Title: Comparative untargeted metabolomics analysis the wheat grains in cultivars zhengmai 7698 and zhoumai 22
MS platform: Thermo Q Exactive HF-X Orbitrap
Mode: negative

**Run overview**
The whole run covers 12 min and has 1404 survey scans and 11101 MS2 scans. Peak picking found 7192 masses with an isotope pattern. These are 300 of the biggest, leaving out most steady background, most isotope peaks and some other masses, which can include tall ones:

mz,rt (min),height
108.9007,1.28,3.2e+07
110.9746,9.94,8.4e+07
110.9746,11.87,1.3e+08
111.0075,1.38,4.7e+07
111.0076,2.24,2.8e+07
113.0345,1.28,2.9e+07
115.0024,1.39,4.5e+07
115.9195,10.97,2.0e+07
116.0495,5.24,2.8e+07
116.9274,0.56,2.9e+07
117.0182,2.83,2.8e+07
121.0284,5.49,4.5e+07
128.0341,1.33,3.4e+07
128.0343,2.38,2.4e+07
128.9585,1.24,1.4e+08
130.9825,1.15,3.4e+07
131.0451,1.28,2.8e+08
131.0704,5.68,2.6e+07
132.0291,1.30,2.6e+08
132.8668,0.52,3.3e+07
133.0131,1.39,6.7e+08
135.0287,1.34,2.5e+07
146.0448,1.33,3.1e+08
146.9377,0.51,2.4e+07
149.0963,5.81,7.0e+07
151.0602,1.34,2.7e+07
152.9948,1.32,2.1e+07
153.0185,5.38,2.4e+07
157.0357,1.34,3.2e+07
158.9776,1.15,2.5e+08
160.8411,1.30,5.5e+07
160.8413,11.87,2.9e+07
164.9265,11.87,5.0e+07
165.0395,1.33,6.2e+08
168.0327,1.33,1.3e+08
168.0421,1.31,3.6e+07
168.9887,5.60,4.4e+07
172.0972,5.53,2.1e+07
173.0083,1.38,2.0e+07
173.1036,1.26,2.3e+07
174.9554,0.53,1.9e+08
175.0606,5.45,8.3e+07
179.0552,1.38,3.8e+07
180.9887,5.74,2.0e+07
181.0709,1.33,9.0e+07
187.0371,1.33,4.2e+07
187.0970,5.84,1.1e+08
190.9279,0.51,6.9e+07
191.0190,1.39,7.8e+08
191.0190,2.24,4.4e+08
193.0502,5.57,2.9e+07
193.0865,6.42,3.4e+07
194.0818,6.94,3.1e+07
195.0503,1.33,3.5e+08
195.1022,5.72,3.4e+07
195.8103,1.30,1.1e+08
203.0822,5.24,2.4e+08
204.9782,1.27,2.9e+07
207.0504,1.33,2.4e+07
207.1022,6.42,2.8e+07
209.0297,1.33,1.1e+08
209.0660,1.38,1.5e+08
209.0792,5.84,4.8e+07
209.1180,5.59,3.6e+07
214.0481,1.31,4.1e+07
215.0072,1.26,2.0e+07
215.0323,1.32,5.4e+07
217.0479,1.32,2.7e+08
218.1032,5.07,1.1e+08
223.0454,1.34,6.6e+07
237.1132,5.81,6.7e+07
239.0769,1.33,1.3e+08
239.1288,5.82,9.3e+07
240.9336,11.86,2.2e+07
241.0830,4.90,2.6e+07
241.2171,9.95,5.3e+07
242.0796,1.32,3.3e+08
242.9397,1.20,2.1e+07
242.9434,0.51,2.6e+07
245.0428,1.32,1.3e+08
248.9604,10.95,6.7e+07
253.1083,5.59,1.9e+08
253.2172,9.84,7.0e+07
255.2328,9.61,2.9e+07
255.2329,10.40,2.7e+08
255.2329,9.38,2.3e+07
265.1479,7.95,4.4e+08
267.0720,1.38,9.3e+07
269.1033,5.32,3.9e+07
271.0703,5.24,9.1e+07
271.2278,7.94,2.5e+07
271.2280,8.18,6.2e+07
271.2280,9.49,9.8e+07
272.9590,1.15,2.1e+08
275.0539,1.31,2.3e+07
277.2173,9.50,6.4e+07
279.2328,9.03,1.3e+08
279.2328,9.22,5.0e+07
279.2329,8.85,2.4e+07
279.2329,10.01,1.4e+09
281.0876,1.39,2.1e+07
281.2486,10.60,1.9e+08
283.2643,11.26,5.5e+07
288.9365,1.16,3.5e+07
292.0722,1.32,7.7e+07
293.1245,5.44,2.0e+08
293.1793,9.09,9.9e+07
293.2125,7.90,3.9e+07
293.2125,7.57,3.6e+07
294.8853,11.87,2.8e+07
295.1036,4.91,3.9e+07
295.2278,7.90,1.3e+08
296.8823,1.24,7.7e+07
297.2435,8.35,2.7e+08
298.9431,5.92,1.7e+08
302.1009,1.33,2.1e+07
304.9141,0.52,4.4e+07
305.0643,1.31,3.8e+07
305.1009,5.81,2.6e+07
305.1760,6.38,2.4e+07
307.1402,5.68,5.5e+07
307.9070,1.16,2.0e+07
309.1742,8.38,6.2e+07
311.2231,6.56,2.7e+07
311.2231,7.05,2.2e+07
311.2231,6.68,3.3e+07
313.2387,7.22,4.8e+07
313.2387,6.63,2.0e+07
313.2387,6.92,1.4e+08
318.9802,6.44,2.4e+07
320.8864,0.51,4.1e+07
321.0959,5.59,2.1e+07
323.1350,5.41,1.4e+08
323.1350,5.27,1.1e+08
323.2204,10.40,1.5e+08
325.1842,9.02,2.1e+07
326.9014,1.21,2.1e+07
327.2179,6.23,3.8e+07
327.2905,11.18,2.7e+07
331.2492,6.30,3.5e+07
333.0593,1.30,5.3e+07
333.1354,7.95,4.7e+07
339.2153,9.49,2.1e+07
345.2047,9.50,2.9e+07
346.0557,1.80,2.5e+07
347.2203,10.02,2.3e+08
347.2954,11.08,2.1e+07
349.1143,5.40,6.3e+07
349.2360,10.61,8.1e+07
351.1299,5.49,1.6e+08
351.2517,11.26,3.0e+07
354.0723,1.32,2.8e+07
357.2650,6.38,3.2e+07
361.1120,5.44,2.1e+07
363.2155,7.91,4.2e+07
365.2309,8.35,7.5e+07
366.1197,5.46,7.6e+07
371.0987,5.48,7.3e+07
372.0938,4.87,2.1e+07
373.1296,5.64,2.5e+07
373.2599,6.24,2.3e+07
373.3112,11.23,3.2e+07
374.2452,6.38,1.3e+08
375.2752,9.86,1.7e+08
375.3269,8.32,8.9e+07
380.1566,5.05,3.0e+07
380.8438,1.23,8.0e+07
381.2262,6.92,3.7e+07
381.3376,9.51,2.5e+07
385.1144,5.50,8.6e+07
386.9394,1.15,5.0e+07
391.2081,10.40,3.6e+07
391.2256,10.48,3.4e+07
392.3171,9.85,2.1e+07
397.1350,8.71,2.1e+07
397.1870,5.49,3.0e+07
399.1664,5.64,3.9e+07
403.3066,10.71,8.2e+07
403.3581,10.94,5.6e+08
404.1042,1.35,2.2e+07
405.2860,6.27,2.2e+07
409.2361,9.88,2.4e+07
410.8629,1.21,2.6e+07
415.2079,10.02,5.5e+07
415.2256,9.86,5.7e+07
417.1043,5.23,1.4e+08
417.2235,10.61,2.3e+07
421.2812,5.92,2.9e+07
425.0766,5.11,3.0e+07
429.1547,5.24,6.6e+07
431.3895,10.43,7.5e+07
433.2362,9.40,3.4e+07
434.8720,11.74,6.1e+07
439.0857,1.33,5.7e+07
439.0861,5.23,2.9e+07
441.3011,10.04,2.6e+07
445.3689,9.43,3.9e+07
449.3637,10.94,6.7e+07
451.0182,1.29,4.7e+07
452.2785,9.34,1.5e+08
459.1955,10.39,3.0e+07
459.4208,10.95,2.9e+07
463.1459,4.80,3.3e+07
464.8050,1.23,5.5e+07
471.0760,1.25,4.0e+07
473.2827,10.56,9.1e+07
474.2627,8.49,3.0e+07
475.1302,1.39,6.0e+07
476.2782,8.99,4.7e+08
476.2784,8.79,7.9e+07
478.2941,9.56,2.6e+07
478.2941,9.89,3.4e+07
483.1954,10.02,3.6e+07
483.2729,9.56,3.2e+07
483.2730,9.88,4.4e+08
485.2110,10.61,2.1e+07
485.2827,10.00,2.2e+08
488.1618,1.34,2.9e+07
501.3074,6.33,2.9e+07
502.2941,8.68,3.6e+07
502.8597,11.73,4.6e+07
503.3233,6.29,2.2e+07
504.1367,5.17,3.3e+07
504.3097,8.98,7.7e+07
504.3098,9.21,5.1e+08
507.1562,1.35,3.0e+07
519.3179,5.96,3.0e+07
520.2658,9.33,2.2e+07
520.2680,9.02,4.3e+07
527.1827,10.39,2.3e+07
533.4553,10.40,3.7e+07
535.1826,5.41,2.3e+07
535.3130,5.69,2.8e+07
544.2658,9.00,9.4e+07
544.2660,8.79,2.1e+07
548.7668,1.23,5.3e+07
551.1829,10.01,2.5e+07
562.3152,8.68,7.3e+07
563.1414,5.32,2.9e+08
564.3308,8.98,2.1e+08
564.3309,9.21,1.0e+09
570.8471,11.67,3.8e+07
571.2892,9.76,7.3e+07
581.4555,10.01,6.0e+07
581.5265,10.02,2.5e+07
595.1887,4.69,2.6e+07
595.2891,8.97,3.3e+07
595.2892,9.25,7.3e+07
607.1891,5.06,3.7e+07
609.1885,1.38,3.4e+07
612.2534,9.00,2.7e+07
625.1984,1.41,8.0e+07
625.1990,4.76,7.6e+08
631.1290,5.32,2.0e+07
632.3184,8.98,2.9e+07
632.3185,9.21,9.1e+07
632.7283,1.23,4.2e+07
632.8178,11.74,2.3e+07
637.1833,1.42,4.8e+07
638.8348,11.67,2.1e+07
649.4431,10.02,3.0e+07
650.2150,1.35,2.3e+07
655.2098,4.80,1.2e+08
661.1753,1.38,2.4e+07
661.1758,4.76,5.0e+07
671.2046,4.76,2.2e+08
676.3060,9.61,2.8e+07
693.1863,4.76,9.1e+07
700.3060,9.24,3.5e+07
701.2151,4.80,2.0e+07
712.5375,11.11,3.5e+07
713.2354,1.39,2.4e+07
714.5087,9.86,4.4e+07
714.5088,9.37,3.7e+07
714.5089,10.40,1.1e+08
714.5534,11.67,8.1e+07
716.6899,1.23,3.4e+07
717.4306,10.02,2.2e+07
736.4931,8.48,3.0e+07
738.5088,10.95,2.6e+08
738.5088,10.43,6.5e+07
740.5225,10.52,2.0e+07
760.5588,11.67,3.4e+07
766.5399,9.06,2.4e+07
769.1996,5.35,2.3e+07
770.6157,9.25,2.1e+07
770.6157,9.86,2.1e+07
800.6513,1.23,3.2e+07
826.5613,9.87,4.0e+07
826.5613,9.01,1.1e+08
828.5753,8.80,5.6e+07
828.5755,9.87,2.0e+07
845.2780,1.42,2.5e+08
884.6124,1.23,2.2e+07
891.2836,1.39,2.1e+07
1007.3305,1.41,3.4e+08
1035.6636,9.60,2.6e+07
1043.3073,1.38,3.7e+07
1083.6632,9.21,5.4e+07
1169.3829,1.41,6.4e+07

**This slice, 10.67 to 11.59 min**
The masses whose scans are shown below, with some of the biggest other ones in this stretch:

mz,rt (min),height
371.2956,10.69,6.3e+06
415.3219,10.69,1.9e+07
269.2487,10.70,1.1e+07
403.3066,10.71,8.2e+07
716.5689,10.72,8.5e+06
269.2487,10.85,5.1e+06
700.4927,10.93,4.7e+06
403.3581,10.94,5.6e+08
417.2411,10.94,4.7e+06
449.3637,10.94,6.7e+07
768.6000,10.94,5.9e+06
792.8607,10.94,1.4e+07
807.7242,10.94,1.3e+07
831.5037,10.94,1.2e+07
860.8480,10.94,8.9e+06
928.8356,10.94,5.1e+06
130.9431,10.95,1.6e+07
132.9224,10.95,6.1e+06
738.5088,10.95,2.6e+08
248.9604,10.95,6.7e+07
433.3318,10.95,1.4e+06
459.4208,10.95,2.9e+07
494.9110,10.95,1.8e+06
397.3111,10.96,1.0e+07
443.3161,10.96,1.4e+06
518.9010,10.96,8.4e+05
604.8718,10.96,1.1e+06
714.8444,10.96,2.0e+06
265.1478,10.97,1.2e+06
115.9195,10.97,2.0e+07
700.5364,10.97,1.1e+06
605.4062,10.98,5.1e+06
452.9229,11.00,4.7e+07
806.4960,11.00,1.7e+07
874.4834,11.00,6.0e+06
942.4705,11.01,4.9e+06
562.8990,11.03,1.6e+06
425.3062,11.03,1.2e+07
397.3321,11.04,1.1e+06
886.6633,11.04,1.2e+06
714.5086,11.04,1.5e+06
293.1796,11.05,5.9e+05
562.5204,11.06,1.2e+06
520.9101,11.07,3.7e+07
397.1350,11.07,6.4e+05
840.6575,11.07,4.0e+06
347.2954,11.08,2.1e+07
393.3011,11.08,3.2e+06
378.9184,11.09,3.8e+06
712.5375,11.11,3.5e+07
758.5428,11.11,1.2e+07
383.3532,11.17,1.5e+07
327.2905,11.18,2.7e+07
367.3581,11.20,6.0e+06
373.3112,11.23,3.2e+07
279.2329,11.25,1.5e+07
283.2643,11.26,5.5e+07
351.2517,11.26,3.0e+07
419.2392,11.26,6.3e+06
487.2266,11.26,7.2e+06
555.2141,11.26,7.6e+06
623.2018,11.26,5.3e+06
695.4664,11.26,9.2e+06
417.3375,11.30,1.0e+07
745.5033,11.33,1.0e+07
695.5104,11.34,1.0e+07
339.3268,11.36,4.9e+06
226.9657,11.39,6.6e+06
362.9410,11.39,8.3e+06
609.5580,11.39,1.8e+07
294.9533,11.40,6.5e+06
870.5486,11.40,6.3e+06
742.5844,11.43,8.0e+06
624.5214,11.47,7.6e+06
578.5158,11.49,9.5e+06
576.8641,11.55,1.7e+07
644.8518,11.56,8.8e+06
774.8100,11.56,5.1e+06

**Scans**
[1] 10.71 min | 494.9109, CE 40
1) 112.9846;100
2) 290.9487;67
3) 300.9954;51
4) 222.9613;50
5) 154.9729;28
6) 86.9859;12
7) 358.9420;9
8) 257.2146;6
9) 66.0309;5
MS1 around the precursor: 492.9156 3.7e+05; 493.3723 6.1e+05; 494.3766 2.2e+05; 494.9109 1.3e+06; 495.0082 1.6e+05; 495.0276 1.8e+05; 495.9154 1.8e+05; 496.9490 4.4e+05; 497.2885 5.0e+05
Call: Reads as inorganic or metal-containing ion.

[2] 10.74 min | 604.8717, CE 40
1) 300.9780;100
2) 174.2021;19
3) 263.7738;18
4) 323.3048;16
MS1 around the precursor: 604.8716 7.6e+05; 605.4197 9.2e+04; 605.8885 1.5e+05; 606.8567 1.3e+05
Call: Reads as inorganic or metal-containing ion.

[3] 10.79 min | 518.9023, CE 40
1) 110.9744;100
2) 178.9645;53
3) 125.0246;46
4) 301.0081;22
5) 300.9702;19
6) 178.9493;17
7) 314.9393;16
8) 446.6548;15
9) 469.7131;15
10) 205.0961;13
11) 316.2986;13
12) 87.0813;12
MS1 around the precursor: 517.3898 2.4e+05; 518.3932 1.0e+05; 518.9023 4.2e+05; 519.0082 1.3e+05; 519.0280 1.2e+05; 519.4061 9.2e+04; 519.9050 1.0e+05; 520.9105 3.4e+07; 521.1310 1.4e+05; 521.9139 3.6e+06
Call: Reads as inorganic or metal-containing ion. The spectrum may be mixed.

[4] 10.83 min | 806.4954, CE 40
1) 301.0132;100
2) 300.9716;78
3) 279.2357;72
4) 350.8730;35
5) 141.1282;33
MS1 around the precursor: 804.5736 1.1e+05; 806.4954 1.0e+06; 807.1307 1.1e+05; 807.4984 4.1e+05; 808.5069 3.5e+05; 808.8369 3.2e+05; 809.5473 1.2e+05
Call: Ion formula C42H74NNaO10P-; adduct and structure open. This ion alone may not settle the call.

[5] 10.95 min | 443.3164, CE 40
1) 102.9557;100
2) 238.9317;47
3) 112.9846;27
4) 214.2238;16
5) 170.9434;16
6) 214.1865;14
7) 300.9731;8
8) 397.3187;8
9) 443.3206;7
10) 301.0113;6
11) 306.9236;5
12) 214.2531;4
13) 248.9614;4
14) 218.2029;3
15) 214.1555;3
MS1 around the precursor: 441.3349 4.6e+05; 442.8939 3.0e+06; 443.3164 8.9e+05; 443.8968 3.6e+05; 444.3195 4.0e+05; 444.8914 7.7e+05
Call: Ion formula C28H43O4-; adduct and structure open. This ion alone may not settle the call. Some main peaks are unassigned, so the spectrum may be mixed. The spectrum may be mixed.

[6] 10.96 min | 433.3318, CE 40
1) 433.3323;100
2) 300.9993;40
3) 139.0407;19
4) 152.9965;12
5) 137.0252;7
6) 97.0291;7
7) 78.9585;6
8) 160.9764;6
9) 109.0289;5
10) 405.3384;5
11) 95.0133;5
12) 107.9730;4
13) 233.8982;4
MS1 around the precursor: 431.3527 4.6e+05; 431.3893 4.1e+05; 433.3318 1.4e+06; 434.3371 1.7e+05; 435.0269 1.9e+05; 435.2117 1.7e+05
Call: No formula scored well. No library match.

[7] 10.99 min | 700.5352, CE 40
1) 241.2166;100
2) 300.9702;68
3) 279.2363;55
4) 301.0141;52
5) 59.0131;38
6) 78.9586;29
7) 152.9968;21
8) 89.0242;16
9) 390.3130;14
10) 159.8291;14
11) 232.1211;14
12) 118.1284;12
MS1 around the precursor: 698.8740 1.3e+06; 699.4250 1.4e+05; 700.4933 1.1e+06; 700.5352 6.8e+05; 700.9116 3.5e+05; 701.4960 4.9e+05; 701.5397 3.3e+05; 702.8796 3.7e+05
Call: No formula scored well. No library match. The spectrum may be mixed.

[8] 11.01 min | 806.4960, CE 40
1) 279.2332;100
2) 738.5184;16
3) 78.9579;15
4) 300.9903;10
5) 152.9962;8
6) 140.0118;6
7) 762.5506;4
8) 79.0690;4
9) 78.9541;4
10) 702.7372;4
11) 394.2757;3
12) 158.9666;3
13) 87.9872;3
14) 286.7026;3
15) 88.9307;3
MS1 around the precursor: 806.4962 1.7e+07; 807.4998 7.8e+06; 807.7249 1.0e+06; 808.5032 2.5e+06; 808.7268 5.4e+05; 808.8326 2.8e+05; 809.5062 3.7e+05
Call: Ion formula C42H74NNaO10P-; adduct and structure open. This ion alone may not settle the call.

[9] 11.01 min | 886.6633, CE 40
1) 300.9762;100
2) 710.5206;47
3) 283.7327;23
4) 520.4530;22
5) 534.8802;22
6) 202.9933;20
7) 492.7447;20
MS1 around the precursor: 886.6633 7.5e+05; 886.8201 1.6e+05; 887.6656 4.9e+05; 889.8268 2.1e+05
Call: Best ion formula, uncertain: C49H92NO12-. This ion alone may not settle the call. Some main peaks are unassigned, so the spectrum may be mixed.

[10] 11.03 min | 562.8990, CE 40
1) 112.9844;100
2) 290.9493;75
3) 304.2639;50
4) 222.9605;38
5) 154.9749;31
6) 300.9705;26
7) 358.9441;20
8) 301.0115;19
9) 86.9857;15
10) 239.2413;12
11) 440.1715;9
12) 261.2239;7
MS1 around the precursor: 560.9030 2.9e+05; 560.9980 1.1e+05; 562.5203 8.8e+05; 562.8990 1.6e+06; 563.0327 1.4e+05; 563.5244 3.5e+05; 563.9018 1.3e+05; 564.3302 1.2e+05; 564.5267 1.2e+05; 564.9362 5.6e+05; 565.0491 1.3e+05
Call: Reads as inorganic or metal-containing ion.

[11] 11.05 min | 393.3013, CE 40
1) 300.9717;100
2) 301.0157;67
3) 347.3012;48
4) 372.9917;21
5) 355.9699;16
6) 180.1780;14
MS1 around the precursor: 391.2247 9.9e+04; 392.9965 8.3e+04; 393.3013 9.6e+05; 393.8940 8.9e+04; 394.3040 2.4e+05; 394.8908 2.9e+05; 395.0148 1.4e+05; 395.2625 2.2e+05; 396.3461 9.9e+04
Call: Ion formula C24H41O4-; adduct and structure open. A better scan would help confirm this. Some main peaks are unassigned, so the spectrum may be mixed.

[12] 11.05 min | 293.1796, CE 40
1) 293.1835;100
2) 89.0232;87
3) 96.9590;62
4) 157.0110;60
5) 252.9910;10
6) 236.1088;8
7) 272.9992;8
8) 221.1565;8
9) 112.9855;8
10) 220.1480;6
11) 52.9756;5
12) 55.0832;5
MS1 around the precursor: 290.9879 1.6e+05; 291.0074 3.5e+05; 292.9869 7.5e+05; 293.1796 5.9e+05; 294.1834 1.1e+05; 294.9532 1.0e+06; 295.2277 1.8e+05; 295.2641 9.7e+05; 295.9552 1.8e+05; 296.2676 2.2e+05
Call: Ranked ion formulas (unconfirmed): C14H29O4S- 0.64. If right, neutral C14H30O4S, [M-H]-. Under C14H29O4S-: fragments: 221.1565 C11H25O2S-, 96.9590 HO4S-, 89.0232 C3H5O3-. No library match. The spectrum may be mixed.

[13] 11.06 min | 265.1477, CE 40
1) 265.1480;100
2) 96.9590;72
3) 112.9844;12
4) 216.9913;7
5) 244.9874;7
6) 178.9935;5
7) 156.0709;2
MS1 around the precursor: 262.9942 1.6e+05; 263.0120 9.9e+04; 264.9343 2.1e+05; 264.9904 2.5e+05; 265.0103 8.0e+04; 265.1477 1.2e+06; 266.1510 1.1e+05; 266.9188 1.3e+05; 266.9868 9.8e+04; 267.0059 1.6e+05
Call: Ranked ion formulas (unconfirmed): C12H25O4S- 0.28. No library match.

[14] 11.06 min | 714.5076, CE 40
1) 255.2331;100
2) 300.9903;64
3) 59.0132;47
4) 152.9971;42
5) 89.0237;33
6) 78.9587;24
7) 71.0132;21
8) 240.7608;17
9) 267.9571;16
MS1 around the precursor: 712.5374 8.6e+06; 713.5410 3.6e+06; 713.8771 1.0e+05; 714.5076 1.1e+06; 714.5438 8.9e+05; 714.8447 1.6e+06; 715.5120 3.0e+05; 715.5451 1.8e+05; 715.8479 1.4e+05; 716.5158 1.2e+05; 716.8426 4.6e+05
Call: C39H73NO8P-; most likely C39H74NO8P as [M-H]-. No structure assigned. The spectrum may be mixed.

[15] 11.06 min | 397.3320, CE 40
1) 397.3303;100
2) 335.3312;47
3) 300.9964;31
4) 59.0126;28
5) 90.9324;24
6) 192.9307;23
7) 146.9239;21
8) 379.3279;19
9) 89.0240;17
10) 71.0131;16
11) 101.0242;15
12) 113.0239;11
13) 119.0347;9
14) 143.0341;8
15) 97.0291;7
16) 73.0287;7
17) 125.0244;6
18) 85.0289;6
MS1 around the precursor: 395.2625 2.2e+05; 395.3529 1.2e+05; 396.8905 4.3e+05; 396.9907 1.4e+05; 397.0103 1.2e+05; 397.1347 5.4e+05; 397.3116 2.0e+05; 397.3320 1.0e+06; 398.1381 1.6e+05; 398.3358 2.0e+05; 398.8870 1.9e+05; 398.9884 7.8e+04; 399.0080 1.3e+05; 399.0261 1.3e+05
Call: C24H45O4-; most likely C24H46O4 as [M-H]-. No structure assigned. The spectrum may be mixed.

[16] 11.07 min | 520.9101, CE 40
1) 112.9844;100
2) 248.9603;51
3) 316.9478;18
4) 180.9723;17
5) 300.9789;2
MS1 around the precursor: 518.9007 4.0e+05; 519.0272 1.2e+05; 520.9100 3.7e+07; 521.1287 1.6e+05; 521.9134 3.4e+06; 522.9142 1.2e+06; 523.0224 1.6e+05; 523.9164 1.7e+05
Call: Reads as inorganic or metal-containing ion.

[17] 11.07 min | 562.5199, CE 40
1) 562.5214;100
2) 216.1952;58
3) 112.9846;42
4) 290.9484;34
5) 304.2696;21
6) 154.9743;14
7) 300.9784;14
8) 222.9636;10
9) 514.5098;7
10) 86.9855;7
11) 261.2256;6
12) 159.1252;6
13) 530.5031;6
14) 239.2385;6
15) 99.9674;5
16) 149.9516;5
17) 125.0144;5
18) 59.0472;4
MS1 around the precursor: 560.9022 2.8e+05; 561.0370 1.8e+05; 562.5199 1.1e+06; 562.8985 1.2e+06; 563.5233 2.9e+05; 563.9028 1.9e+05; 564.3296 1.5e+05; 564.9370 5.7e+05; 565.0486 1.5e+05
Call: Reads as inorganic or metal-containing ion. The spectrum may be mixed.

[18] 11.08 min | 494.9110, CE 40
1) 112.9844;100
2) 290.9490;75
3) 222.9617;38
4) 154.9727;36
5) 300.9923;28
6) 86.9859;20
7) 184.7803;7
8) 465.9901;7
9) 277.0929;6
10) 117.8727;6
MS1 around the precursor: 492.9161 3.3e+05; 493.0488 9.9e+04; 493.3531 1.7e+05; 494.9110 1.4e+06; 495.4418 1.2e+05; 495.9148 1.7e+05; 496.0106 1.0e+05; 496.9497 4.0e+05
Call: Reads as inorganic or metal-containing ion.

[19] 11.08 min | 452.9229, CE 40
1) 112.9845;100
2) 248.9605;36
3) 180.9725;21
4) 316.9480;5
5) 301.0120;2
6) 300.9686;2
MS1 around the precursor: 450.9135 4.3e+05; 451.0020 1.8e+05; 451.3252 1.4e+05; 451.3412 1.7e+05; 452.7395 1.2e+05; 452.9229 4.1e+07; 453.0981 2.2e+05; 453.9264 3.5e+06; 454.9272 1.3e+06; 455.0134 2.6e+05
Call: Reads as inorganic or metal-containing ion.

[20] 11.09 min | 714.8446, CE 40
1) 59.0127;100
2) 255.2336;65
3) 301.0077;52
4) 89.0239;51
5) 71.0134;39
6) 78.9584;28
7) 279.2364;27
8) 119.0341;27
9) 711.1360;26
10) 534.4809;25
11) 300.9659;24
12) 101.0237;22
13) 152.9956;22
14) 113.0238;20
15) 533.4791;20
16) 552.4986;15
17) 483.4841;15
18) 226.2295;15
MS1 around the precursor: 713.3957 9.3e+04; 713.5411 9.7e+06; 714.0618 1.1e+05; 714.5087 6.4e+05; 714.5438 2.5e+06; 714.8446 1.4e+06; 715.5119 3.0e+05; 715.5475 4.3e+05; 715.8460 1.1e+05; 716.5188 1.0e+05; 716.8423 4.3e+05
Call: No formula scored well. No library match. The spectrum may be mixed.

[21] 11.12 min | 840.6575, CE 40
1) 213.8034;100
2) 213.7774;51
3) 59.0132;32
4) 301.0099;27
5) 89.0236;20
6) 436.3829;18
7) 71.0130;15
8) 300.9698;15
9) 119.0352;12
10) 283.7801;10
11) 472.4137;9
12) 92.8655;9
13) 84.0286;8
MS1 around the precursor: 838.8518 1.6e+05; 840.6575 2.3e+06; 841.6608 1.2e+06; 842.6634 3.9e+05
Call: Best ion formula, uncertain: C48H90NO10-. A better scan would help confirm this. Some main peaks are unassigned, so the spectrum may be mixed.

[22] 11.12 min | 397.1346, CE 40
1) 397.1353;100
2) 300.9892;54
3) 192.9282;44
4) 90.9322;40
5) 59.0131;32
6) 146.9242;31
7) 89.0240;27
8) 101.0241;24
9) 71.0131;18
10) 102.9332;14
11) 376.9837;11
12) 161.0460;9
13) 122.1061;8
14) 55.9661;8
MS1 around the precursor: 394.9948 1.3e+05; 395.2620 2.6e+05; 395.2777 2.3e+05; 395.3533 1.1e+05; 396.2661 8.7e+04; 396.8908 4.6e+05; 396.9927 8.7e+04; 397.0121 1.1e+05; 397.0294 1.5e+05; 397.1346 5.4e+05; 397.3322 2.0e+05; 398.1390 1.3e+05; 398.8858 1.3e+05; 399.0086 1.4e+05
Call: No formula scored well. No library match. The spectrum may be mixed.

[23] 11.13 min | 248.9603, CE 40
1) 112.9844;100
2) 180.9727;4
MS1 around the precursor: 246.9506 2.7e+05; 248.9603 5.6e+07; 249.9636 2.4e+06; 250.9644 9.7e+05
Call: Reads as salt cluster ion (C4O4F6Na-).

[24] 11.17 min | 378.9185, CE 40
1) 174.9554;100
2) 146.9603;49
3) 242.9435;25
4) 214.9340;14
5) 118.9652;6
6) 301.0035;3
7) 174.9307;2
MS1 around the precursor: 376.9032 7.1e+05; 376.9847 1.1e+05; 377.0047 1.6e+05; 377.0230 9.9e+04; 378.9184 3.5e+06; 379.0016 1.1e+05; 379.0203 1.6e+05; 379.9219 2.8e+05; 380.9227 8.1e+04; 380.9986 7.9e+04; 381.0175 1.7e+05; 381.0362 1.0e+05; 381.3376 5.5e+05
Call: Reads as inorganic or metal-containing ion.

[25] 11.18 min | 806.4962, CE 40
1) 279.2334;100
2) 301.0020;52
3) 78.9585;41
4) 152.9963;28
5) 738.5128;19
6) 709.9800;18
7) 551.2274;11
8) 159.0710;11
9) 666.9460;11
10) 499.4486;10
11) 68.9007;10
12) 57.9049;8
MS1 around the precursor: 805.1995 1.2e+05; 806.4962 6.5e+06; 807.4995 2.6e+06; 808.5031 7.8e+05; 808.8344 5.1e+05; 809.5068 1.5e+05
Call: Ion formula C42H74NNaO10P-; adduct and structure open. This ion alone may not settle the call.

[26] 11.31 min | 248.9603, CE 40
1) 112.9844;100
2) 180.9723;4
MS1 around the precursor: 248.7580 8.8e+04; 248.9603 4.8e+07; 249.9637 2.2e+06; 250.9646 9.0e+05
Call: Reads as salt cluster ion (C4O4F6Na-).

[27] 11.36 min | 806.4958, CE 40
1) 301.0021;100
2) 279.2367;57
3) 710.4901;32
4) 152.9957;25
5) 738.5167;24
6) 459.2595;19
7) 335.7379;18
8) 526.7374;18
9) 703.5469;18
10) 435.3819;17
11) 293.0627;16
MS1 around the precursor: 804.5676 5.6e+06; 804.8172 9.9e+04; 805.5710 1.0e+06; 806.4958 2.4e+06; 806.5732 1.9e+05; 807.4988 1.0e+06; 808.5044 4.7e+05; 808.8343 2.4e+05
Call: Best ion formula, uncertain: C44H73NO10P-. A better scan would help confirm this.

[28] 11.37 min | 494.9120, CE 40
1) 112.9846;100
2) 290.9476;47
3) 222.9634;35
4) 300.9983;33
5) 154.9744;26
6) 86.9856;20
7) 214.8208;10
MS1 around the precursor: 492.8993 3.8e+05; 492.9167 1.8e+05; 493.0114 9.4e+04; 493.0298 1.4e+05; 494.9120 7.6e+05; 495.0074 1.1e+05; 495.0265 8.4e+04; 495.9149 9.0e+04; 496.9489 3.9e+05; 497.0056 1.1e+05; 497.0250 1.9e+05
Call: Reads as inorganic or metal-containing ion.

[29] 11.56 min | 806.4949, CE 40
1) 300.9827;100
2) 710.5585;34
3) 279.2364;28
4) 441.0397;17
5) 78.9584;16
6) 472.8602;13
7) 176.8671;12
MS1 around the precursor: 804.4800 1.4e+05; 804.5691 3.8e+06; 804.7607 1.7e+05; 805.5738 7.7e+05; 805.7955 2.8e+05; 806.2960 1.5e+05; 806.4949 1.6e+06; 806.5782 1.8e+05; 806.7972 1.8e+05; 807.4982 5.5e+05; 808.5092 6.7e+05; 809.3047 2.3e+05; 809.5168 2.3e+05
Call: Best ion formula, uncertain: C42H74NNaO10P-. This ion alone may not settle the call.

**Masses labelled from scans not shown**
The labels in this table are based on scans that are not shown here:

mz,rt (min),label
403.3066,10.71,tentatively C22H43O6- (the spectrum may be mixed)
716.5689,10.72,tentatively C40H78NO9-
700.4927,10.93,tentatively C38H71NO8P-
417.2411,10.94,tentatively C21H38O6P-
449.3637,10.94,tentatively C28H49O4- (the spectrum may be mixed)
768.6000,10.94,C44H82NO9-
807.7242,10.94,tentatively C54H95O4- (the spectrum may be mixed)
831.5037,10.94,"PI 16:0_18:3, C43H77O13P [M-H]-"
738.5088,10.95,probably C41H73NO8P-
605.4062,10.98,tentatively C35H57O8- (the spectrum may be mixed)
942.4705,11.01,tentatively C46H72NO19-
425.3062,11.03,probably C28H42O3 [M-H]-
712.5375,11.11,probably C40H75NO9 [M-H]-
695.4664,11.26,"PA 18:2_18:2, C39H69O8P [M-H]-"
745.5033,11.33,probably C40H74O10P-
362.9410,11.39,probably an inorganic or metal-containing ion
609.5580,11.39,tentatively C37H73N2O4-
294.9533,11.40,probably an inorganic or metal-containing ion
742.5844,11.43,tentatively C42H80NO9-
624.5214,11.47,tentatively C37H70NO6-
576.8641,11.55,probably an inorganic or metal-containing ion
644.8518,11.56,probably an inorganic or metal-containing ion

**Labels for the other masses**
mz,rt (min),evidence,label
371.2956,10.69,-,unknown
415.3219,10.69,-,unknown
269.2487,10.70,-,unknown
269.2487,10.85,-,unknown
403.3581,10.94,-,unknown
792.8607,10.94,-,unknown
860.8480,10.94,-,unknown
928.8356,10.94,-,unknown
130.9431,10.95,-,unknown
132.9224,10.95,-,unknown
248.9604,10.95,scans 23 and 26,probably a salt cluster ion
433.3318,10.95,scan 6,unknown
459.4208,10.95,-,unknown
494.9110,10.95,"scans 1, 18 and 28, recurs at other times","probably an inorganic or metal-containing ion (perhaps background, or a peak's tail)"
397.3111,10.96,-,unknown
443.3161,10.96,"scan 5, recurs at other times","probably C28H43O4- (the spectrum may be mixed) (perhaps background, or a peak's tail)"
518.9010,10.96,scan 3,probably an inorganic or metal-containing ion
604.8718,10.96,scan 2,probably an inorganic or metal-containing ion
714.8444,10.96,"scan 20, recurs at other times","unknown (perhaps background, or a peak's tail)"
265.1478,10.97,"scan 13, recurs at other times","unknown (perhaps background, or a peak's tail)"
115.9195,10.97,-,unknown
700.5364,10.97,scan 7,unknown
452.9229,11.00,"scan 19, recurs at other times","probably an inorganic or metal-containing ion (perhaps background, or a peak's tail)"
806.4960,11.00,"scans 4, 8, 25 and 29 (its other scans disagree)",probably C42H74NNaO10P-
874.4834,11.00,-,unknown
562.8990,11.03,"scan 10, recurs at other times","probably an inorganic or metal-containing ion (perhaps background, or a peak's tail)"
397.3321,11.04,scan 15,probably C24H46O4 [M-H]- (the spectrum may be mixed)
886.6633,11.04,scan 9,tentatively C49H92NO12- (the spectrum may be mixed)
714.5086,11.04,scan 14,probably C39H74NO8P [M-H]- (the spectrum may be mixed)
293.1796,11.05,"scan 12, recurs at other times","unknown (perhaps background, or a peak's tail)"
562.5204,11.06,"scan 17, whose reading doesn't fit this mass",unknown
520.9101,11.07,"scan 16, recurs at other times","probably an inorganic or metal-containing ion (perhaps background, or a peak's tail)"
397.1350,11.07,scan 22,unknown
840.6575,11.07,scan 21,tentatively C48H90NO10- (the spectrum may be mixed)
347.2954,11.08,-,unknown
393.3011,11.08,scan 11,probably C24H41O4- (the spectrum may be mixed)
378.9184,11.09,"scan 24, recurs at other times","probably an inorganic or metal-containing ion (perhaps background, or a peak's tail)"
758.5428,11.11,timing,probably [M+HCOO]- of the molecule that gives 712.5375 (C40H75NO9)
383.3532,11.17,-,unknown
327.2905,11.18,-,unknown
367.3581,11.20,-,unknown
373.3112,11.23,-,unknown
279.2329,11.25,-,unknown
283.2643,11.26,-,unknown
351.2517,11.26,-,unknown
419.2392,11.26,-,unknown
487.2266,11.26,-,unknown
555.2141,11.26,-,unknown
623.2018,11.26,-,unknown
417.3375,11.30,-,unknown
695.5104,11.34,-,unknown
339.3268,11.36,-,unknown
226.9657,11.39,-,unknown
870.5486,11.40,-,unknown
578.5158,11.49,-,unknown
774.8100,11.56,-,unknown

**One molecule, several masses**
- At 11.11 min, 2 masses probably come from one molecule, C40H75NO9: 712.5375 [M-H]- and 758.5428 [M+HCOO]-.